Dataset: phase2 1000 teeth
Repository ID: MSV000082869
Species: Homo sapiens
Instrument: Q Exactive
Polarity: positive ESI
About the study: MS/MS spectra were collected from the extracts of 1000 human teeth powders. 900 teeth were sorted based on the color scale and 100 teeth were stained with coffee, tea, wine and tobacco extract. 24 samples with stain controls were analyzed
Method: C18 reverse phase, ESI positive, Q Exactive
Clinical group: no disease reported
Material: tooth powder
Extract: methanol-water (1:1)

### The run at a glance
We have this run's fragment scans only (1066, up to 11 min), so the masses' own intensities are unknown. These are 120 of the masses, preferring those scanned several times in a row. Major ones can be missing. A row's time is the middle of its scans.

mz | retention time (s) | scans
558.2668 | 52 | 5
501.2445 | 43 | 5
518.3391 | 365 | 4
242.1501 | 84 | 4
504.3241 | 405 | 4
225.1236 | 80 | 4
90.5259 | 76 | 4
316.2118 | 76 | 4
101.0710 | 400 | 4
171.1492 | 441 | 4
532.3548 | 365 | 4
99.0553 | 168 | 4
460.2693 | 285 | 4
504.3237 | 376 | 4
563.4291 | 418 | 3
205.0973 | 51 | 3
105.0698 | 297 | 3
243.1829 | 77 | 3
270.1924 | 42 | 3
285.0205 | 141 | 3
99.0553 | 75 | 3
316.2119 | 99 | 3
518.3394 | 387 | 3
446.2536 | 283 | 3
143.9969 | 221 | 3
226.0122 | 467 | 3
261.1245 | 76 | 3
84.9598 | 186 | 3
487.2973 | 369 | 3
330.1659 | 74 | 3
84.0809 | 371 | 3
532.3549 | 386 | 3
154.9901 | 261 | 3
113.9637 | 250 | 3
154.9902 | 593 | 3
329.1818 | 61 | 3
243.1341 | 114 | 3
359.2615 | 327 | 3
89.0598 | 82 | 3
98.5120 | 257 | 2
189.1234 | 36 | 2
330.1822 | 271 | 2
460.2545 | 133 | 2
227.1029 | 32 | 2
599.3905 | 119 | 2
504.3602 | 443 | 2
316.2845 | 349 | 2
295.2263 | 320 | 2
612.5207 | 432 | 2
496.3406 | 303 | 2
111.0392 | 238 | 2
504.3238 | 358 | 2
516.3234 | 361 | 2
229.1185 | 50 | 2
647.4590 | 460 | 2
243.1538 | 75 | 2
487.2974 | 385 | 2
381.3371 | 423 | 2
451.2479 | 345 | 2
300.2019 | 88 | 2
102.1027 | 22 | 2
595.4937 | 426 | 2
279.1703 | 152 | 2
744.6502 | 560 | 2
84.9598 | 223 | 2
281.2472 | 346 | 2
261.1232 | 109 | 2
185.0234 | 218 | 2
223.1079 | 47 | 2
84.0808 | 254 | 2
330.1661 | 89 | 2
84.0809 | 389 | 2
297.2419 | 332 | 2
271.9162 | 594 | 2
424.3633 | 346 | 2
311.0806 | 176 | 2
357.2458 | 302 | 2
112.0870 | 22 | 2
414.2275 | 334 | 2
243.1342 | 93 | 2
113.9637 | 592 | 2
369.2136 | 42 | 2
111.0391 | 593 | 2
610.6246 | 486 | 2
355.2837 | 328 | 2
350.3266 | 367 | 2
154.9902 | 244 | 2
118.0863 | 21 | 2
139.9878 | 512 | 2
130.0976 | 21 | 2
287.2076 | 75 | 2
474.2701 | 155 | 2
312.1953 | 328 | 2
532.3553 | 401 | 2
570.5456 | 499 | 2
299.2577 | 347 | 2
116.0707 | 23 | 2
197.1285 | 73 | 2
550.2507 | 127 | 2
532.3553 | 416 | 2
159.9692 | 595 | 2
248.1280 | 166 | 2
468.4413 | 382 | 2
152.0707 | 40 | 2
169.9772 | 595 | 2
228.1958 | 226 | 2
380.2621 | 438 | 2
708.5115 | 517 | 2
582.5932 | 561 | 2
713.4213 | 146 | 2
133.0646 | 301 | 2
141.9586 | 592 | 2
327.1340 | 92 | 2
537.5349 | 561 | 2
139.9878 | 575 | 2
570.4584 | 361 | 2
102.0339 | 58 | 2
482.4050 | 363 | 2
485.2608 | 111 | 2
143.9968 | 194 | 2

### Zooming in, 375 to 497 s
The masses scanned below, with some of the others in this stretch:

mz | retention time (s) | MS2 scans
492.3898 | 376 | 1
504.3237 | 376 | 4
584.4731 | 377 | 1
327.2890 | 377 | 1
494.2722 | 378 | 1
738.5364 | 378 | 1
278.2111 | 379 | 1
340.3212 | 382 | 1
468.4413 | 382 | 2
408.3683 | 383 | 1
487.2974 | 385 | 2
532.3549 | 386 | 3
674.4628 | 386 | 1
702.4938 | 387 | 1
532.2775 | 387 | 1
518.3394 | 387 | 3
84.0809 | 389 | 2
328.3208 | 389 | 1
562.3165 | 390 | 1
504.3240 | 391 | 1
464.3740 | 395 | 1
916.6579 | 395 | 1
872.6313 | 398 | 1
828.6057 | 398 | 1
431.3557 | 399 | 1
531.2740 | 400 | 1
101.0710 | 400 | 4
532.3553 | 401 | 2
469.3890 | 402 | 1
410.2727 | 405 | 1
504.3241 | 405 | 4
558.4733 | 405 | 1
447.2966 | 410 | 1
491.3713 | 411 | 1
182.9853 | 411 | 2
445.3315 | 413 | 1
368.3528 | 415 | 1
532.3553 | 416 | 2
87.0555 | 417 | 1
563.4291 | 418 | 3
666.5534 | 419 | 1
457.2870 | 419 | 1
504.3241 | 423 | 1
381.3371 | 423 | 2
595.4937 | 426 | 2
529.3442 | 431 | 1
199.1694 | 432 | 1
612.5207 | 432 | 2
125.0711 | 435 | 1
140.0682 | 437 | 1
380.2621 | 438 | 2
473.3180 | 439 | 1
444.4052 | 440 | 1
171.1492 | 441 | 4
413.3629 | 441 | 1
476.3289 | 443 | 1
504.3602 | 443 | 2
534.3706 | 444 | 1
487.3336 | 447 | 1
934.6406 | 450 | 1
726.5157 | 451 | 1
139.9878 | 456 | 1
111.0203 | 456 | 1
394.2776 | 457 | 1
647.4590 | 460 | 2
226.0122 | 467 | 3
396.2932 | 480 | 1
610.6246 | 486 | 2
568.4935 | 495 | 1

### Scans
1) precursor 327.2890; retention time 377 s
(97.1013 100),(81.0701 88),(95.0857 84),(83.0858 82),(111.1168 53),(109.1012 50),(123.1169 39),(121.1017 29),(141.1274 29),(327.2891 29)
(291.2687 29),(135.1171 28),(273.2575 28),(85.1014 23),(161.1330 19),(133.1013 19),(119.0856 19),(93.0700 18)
The ion is C20H39O3+. Estimated probability 0.99.
Fragment ions:
  327.2891 = C20H39O3+ precursor
  291.2687 = C20H35O+ loss of 2 H2O
  273.2575 = C20H33+ loss of 3 H2O
  161.1330 = C12H17+
  141.1274 = C9H17O+
  135.1171 = C10H15+
  133.1013 = C10H13+
  123.1169 = C9H15+
  121.1017 = C9H13+
  119.0856 = C9H11+
  111.1168 = C8H15+
  109.1012 = C8H13+
  97.1013 = C7H13+
  95.0857 = C7H11+
  93.0700 = C7H9+
  85.1014 = C6H13+
  83.0858 = C6H11+
  81.0701 = C6H9+

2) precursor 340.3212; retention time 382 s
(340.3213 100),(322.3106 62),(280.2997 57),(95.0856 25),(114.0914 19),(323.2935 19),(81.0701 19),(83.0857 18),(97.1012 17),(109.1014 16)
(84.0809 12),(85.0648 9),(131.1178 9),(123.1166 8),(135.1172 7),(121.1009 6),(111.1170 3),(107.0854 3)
Likely formula C21H41NO2 ([M+H]+, ion C21H42NO2+). Estimated probability 0.89.
Fragment ions:
  340.3213 = C21H42NO2+ precursor
  323.2935 = C21H39O2+ loss of NH3
  322.3106 = C21H40NO+ loss of H2O
  280.2997 = C19H38N+ loss of C2H4O2
  135.1172 = C10H15+
  123.1166 = C9H15+
  121.1009 = C9H13+
  114.0914 = C6H12NO+
  111.1170 = C8H15+
  109.1014 = C8H13+
  107.0854 = C8H11+
  97.1012 = C7H13+
  95.0856 = C7H11+
  85.0648 = C5H9O+
  84.0809 = C5H10N+
  83.0857 = C6H11+
  81.0701 = C6H9+
Candidates for C21H41NO2 [M+H]+, with the chance of each:
  0.18 N-[(E,2S,3R)-3-hydroxynonadec-5-en-2-yl]acetamide, CCCCCCCCCCCCCC=CCC(O)C(C)NC(C)=O
  0.82 other

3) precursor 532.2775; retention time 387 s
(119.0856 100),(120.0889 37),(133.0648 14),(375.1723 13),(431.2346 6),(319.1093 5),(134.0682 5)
By mass alone: 119.0856 C9H11+. Tentative formulas, best first: C29H39N3NaO5+, score 0.14.

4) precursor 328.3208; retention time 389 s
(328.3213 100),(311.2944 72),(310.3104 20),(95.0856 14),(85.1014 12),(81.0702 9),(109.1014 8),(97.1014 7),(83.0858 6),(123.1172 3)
Likely NAE 18:0, CCCCCCCCCCCCCCCCCC(=O)NCCO or a close isomer (C20H41NO2, [M+H]+). Estimated probability 0.82. Class: Organonitrogen compounds.
Fragment ions:
  328.3213 = C20H42NO2+ precursor
  311.2944 = C20H39O2+ loss of NH3
  310.3104 = C20H40NO+ loss of H2O
  123.1172 = C9H15+
  109.1014 = C8H13+
  97.1014 = C7H13+
  95.0856 = C7H11+
  85.1014 = C6H13+
  83.0858 = C6H11+
  81.0702 = C6H9+

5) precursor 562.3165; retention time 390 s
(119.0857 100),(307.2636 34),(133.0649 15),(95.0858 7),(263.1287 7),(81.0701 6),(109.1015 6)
Tentative formulas, best first: C34H44NO6+, score 0.68. If C34H44NO6+: fragment formulas: 307.2636 C20H35O2+, 263.1287 C15H19O4+, 133.0649 C9H9O+, 119.0857 C9H11+, 109.1015 C8H13+, 95.0858 C7H11+, 81.0701 C6H9+.

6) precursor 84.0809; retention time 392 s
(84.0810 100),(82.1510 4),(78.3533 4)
Ion formula probably C5H10N+. A better scan would help confirm this.

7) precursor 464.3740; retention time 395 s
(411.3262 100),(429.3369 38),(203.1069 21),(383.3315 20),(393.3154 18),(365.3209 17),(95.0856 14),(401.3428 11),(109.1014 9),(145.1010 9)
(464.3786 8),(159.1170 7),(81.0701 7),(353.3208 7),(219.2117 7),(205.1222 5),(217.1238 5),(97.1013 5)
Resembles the [M+NH4]+ spectrum of cholestan-6-oxo-3,5-diol (LMST01010126) (CC(C)CCCC(C)C1CCC2C3CC(=O)C4(O)CC(O)CCC4(C)C3CCC12C, m/z 436.3785); the precursor differs by +CO. Likely C28H46O4, observed as [M+NH4]+. Treat the relationship as a lead only.
Fragment ions:
  464.3786 = C28H50NO4+ precursor
  429.3369 = C28H45O3+ loss of H2O + NH3
  411.3262 = C28H43O2+ loss of 2 H2O + NH3
  401.3428 = C27H45O2+ loss of CH5NO2
  393.3154 = C28H41O+
  383.3315 = C27H43O+
  365.3209 = C27H41+
  203.1069 = C13H15O2+
  159.1170 = C12H15+
  145.1010 = C11H13+
  109.1014 = C8H13+
  97.1013 = C7H13+
  95.0856 = C7H11+
  81.0701 = C6H9+

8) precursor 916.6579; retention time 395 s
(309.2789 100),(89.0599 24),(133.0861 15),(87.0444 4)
Likely CCCCCCCCC=CCCCCCCCC(=O)OCCOCCOCCOCCOCCOCCOCCOCCOCCOCCOCCOCCOCCOCCO or a close isomer (C46H90O16, [M+NH4]+). Estimated probability 0.75.
Fragment ions:
  309.2789 = C20H37O2+
  133.0861 = C6H13O3+
  89.0599 = C4H9O2+
  87.0444 = C4H7O2+

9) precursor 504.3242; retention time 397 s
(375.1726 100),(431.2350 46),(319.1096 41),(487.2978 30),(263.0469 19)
Tentatively CC(C)(C)c1cc2c(c(C(C)(C)C)c1)OP(=O)(O)Oc1c(cc(C(C)(C)C)cc1C(C)(C)C)C2 (C29H43O4P, [M+NH4]+). Estimated probability 0.63.
Fragment ions:
  487.2978 = C29H44O4P+ loss of NH3
  431.2350 = C25H36O4P+ loss of C4H11N
  375.1726 = C21H28O4P+
  319.1096 = C17H20O4P+
  263.0469 = C13H12O4P+
Candidates for C29H43O4P [M+NH4]+, with the chance of each:
  0.63 CC(C)(C)c1cc2c(c(C(C)(C)C)c1)OP(=O)(O)Oc1c(cc(C(C)(C)C)cc1C(C)(C)C)C2
  0.37 other

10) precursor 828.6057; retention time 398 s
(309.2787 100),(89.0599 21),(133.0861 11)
Tentatively CCCCCCCCC=CCCCCCCCC(=O)OCCOCCOCCOCCOCCOCCOCCOCCOCCOCCOCCOCCO or a related isomer (C42H82O14, [M+NH4]+). Estimated probability 0.68.
Fragment ions:
  309.2787 = C20H37O2+
  133.0861 = C6H13O3+
  89.0599 = C4H9O2+

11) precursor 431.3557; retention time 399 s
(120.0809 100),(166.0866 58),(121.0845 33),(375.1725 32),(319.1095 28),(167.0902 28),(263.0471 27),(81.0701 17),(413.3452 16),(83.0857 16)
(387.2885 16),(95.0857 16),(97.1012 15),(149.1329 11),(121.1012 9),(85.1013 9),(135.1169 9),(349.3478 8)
Mass differences fit H2O to 413.3452. By mass alone: 149.1329 C11H17+, 135.1169 C10H15+, 121.1012 C9H13+, 120.0809 C8H10N+, 97.1012 C7H13+, 95.0857 C7H11+, 85.1013 C6H13+, 83.0857 C6H11+, 81.0701 C6H9+.

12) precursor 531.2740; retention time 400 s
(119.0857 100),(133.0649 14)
Ion formula probably C31H40NaO6+. This ion alone may not settle the call. Estimated probability 0.61.
Fragment ions:
  133.0649 = C9H9O+
  119.0857 = C9H11+

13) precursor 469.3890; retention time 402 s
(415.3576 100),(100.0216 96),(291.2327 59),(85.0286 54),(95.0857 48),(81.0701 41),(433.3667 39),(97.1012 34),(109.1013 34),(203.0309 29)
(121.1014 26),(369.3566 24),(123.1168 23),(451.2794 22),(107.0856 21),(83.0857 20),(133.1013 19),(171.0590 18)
Ion formula probably C28H53O5+. Estimated probability 0.63.
Fragment ions:
  433.3667 = C28H49O3+ loss of 2 H2O
  415.3576 = C28H47O2+ loss of 3 H2O
  133.1013 = C10H13+
  123.1168 = C9H15+
  121.1014 = C9H13+
  109.1013 = C8H13+
  107.0856 = C8H11+
  97.1012 = C7H13+
  95.0857 = C7H11+
  85.0286 = C4H5O2+
  83.0857 = C6H11+
  81.0701 = C6H9+

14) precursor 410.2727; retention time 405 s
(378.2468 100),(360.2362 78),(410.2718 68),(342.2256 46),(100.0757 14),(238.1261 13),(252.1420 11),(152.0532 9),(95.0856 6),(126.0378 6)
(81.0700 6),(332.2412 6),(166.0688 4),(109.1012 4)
Likely formula C23H39NO3S ([M+H]+, ion C23H40NO3S+). Estimated probability 0.92.
Fragment ions:
  410.2718 = C23H40NO3S+ precursor
  378.2468 = C22H36NO2S+ loss of CH4O
  360.2362 = C22H34NOS+
  342.2256 = C22H32NS+
  332.2412 = C21H34NS+ loss of C2H6O3
  252.1420 = C14H22NOS+
  238.1261 = C13H20NOS+
  166.0688 = C9H12NS+
  152.0532 = C8H10NS+
  126.0378 = C6H8NS+
  109.1012 = C8H13+
  100.0757 = C5H10NO+
  95.0856 = C7H11+
  81.0700 = C6H9+

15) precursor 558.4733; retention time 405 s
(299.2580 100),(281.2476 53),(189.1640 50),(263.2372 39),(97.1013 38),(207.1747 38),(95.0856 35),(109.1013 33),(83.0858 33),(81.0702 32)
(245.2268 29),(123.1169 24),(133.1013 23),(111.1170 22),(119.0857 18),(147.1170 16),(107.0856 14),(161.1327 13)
Likely formula C32H60O6 ([M+NH4]+, ion C32H64NO6+). Estimated probability 0.91.
Fragment ions:
  299.2580 = C18H35O3+
  281.2476 = C18H33O2+
  263.2372 = C18H31O+
  245.2268 = C18H29+
  207.1747 = C14H23O+
  189.1640 = C14H21+
  161.1327 = C12H17+
  147.1170 = C11H15+
  133.1013 = C10H13+
  123.1169 = C9H15+
  119.0857 = C9H11+
  111.1170 = C8H15+
  109.1013 = C8H13+
  107.0856 = C8H11+
  97.1013 = C7H13+
  95.0856 = C7H11+
  83.0858 = C6H11+
  81.0702 = C6H9+

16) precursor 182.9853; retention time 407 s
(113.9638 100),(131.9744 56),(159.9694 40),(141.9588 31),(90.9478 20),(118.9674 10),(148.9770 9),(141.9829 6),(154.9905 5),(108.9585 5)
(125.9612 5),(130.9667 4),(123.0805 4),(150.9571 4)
Likely inorganic or metal-containing ion. Estimated probability 0.80.

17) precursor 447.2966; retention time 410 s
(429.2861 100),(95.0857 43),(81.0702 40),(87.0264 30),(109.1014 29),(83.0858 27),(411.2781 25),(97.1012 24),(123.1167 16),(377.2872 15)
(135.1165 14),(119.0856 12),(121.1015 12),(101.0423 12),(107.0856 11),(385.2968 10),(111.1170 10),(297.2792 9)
Mass differences fit H2O to 429.2861. Tentative formulas, best first: C23H43O8+, score 0.66. The first would be C23H42O8 as [M+H]+. If C23H43O8+: assigned ions: 429.2861 C23H41O7+, 385.2968 C22H41O5+, 297.2792 C19H37O2+, 135.1165 C10H15+, 123.1167 C9H15+, 121.1015 C9H13+, 119.0856 C9H11+, 111.1170 C8H15+, 109.1014 C8H13+, 107.0856 C8H11+, 97.1012 C7H13+, 95.0857 C7H11+, 83.0858 C6H11+, 81.0702 C6H9+.

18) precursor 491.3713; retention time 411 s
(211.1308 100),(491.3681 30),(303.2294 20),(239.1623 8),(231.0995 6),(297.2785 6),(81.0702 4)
Ion formula probably C30H51O5+. A better scan would help confirm this.

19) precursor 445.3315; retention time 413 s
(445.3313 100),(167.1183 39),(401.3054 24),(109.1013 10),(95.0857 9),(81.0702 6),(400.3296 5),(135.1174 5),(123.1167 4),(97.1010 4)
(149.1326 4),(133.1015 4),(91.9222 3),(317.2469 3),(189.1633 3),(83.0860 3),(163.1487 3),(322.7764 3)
Ion formula probably C28H45O4+. A better scan would help confirm this. Estimated probability 0.88.
Fragment ions:
  445.3313 = C28H45O4+ precursor
  401.3054 = C26H41O3+ loss of C2H4O
  317.2469 = C21H33O2+
  189.1633 = C14H21+
  163.1487 = C12H19+
  149.1326 = C11H17+
  135.1174 = C10H15+
  133.1015 = C10H13+
  123.1167 = C9H15+
  109.1013 = C8H13+
  97.1010 = C7H13+
  95.0857 = C7H11+
  83.0860 = C6H11+
  81.0702 = C6H9+

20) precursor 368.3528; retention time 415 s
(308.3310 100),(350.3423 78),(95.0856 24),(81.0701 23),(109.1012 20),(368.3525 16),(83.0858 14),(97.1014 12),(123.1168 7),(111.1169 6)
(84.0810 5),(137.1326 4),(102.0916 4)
The ion is C23H46NO2+. Estimated probability 0.99.
Fragment ions:
  368.3525 = C23H46NO2+ precursor
  350.3423 = C23H44NO+ loss of H2O
  308.3310 = C21H42N+ loss of C2H4O2
  137.1326 = C10H17+
  123.1168 = C9H15+
  111.1169 = C8H15+
  109.1012 = C8H13+
  102.0916 = C5H12NO+
  97.1014 = C7H13+
  95.0856 = C7H11+
  84.0810 = C5H10N+
  83.0858 = C6H11+
  81.0701 = C6H9+

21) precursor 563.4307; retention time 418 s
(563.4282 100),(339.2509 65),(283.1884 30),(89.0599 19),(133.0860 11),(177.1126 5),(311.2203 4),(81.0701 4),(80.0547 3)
By mass alone: 133.0860 C6H13O3+, 89.0599 C4H9O2+, 81.0701 C6H9+.

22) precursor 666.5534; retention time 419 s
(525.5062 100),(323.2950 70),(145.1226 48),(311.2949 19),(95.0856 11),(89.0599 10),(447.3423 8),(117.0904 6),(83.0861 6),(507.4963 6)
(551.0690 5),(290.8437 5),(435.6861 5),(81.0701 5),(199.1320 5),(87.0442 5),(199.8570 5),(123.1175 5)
By mass alone: 145.1226 C8H17O2+, 95.0856 C7H11+, 89.0599 C4H9O2+, 83.0861 C6H11+. Tentative formulas, best first: C40H73N3NaO3+, score 0.08.

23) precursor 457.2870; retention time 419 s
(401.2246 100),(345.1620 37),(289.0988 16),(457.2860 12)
Likely formula C28H41O3P ([M+H]+, ion C28H42O3P+). Estimated probability 0.71.
Fragment ions:
  457.2860 = C28H42O3P+ precursor
  401.2246 = C24H34O3P+ loss of C4H8
  345.1620 = C20H26O3P+
  289.0988 = C16H18O3P+
Candidates for C28H41O3P [M+H]+, with the chance of each:
  0.27 CC(C)(C)c1cc(C(C)(C)C)c2op(O)oc3c(C(C)(C)C)cc(C(C)(C)C)cc3c2c1
  0.73 other

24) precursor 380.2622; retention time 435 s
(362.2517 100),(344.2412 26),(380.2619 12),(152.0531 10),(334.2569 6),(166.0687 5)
Ion formula probably C22H38NO2S+. Estimated probability 0.71.
Fragment ions:
  380.2619 = C22H38NO2S+ precursor
  362.2517 = C22H36NOS+ loss of H2O
  344.2412 = C22H34NS+ loss of 2 H2O
  334.2569 = C21H36NS+ loss of CH2O2
  166.0687 = C9H12NS+
  152.0531 = C8H10NS+

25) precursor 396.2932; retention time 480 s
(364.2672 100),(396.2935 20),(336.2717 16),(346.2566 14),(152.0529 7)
Likely formula C23H41NO2S ([M+H]+, ion C23H42NO2S+). Estimated probability 0.96.
Fragment ions:
  396.2935 = C23H42NO2S+ precursor
  364.2672 = C22H38NOS+ loss of CH4O
  346.2566 = C22H36NS+
  336.2717 = C21H38NS+ loss of C2H4O2
  152.0529 = C8H10NS+

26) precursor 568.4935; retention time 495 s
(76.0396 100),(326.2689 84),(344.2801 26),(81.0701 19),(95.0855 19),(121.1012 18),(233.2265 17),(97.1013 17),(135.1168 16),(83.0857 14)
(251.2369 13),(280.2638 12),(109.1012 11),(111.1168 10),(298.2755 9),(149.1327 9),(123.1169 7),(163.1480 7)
The ion is C34H66NO5+. Estimated probability 1.00.
Fragment ions:
  344.2801 = C19H38NO4+
  326.2689 = C19H36NO3+
  298.2755 = C18H36NO2+
  280.2638 = C18H34NO+
  251.2369 = C17H31O+
  233.2265 = C17H29+
  163.1480 = C12H19+
  149.1327 = C11H17+
  135.1168 = C10H15+
  123.1169 = C9H15+
  121.1012 = C9H13+
  111.1168 = C8H15+
  109.1012 = C8H13+
  97.1013 = C7H13+
  95.0855 = C7H11+
  83.0857 = C6H11+
  81.0701 = C6H9+
  76.0396 = C2H6NO2+

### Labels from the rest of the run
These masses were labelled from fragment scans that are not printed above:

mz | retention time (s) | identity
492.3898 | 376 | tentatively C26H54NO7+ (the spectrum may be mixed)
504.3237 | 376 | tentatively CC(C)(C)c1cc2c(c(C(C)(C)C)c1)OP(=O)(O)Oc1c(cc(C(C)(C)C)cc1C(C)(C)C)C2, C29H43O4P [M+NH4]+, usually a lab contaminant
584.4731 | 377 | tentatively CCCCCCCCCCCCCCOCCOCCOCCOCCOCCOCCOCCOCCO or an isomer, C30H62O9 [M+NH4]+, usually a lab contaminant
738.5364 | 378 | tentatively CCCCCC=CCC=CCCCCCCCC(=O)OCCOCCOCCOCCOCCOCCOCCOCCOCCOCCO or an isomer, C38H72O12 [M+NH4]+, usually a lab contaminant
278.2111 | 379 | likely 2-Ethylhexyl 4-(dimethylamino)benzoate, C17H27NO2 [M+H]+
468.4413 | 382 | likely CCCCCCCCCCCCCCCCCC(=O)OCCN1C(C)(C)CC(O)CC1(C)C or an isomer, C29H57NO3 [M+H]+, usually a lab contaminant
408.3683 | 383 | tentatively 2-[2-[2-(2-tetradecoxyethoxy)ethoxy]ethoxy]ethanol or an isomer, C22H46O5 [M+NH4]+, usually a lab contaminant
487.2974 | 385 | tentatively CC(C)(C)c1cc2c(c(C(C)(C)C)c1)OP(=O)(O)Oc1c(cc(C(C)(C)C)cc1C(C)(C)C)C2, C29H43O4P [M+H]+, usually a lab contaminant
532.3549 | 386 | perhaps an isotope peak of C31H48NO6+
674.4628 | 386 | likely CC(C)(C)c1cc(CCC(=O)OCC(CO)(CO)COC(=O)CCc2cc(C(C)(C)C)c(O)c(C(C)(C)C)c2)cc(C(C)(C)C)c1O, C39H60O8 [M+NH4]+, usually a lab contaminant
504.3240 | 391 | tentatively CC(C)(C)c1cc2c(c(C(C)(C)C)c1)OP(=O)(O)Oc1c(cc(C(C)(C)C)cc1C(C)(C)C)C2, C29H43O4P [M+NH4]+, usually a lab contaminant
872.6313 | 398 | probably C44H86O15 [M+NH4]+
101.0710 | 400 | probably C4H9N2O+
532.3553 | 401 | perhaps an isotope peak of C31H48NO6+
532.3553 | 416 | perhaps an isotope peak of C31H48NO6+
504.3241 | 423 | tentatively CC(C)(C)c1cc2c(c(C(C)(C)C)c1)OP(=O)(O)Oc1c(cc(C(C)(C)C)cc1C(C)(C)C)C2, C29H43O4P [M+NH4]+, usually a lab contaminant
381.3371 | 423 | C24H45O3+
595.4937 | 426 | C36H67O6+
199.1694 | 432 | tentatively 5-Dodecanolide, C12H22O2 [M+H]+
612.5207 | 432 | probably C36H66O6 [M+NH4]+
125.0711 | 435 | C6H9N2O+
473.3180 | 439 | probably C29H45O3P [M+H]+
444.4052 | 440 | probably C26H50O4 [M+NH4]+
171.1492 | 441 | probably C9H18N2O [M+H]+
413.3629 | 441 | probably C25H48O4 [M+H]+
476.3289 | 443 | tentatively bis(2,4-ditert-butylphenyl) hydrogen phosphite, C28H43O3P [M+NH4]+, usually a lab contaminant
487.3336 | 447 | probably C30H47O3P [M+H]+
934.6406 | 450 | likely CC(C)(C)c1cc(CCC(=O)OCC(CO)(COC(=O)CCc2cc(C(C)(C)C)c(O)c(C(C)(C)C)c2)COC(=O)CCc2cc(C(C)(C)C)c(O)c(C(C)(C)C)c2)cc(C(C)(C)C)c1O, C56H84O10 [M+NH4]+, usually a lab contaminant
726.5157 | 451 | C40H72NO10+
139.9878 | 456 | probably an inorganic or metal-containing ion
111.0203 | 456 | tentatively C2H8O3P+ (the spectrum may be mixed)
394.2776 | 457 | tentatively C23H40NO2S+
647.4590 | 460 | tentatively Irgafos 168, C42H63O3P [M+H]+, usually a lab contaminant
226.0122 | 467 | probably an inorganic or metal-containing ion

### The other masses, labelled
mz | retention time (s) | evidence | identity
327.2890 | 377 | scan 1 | C20H39O3+
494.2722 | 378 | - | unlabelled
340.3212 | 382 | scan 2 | probably C21H41NO2 [M+H]+
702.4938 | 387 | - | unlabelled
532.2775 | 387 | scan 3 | unlabelled
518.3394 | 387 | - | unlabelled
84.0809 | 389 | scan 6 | tentatively C5H10N+
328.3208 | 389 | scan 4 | likely NAE 18:0 or an isomer, C20H41NO2 [M+H]+
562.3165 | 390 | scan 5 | unlabelled
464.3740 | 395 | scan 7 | probably C28H46O4 [M+NH4]+
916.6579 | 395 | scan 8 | likely CCCCCCCCC=CCCCCCCCC(=O)OCCOCCOCCOCCOCCOCCOCCOCCOCCOCCOCCOCCOCCOCCO or an isomer, C46H90O16 [M+NH4]+, usually a lab contaminant
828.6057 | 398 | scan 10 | tentatively CCCCCCCCC=CCCCCCCCC(=O)OCCOCCOCCOCCOCCOCCOCCOCCOCCOCCOCCOCCO or an isomer, C42H82O14 [M+NH4]+, usually a lab contaminant
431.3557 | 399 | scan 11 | unlabelled
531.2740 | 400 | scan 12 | tentatively C31H40NaO6+
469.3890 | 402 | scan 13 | tentatively C28H53O5+
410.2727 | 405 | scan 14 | probably C23H39NO3S [M+H]+
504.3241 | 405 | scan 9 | tentatively CC(C)(C)c1cc2c(c(C(C)(C)C)c1)OP(=O)(O)Oc1c(cc(C(C)(C)C)cc1C(C)(C)C)C2, C29H43O4P [M+NH4]+, usually a lab contaminant
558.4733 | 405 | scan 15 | probably C32H60O6 [M+NH4]+
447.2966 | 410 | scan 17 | unlabelled
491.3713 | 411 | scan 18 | tentatively C30H51O5+
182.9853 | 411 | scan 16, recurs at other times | probably an inorganic or metal-containing ion (perhaps background, or a peak's tail)
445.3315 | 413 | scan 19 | tentatively C28H45O4+
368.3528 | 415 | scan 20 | C23H46NO2+
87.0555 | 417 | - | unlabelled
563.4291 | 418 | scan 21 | unlabelled
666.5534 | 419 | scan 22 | unlabelled
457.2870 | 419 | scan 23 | probably C28H41O3P [M+H]+
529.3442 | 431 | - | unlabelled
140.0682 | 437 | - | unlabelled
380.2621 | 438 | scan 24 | tentatively C22H38NO2S+
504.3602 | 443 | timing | probably [M+NH4]+ of the molecule that gives 487.3336 (C30H47O3P)
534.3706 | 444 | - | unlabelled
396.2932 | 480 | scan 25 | probably C23H41NO2S [M+H]+
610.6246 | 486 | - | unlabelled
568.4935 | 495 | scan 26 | C34H66NO5+

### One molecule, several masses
- At 447 s, 2 masses probably come from one molecule, C30H47O3P: 487.3336 [M+H]+ and 504.3602 [M+NH4]+.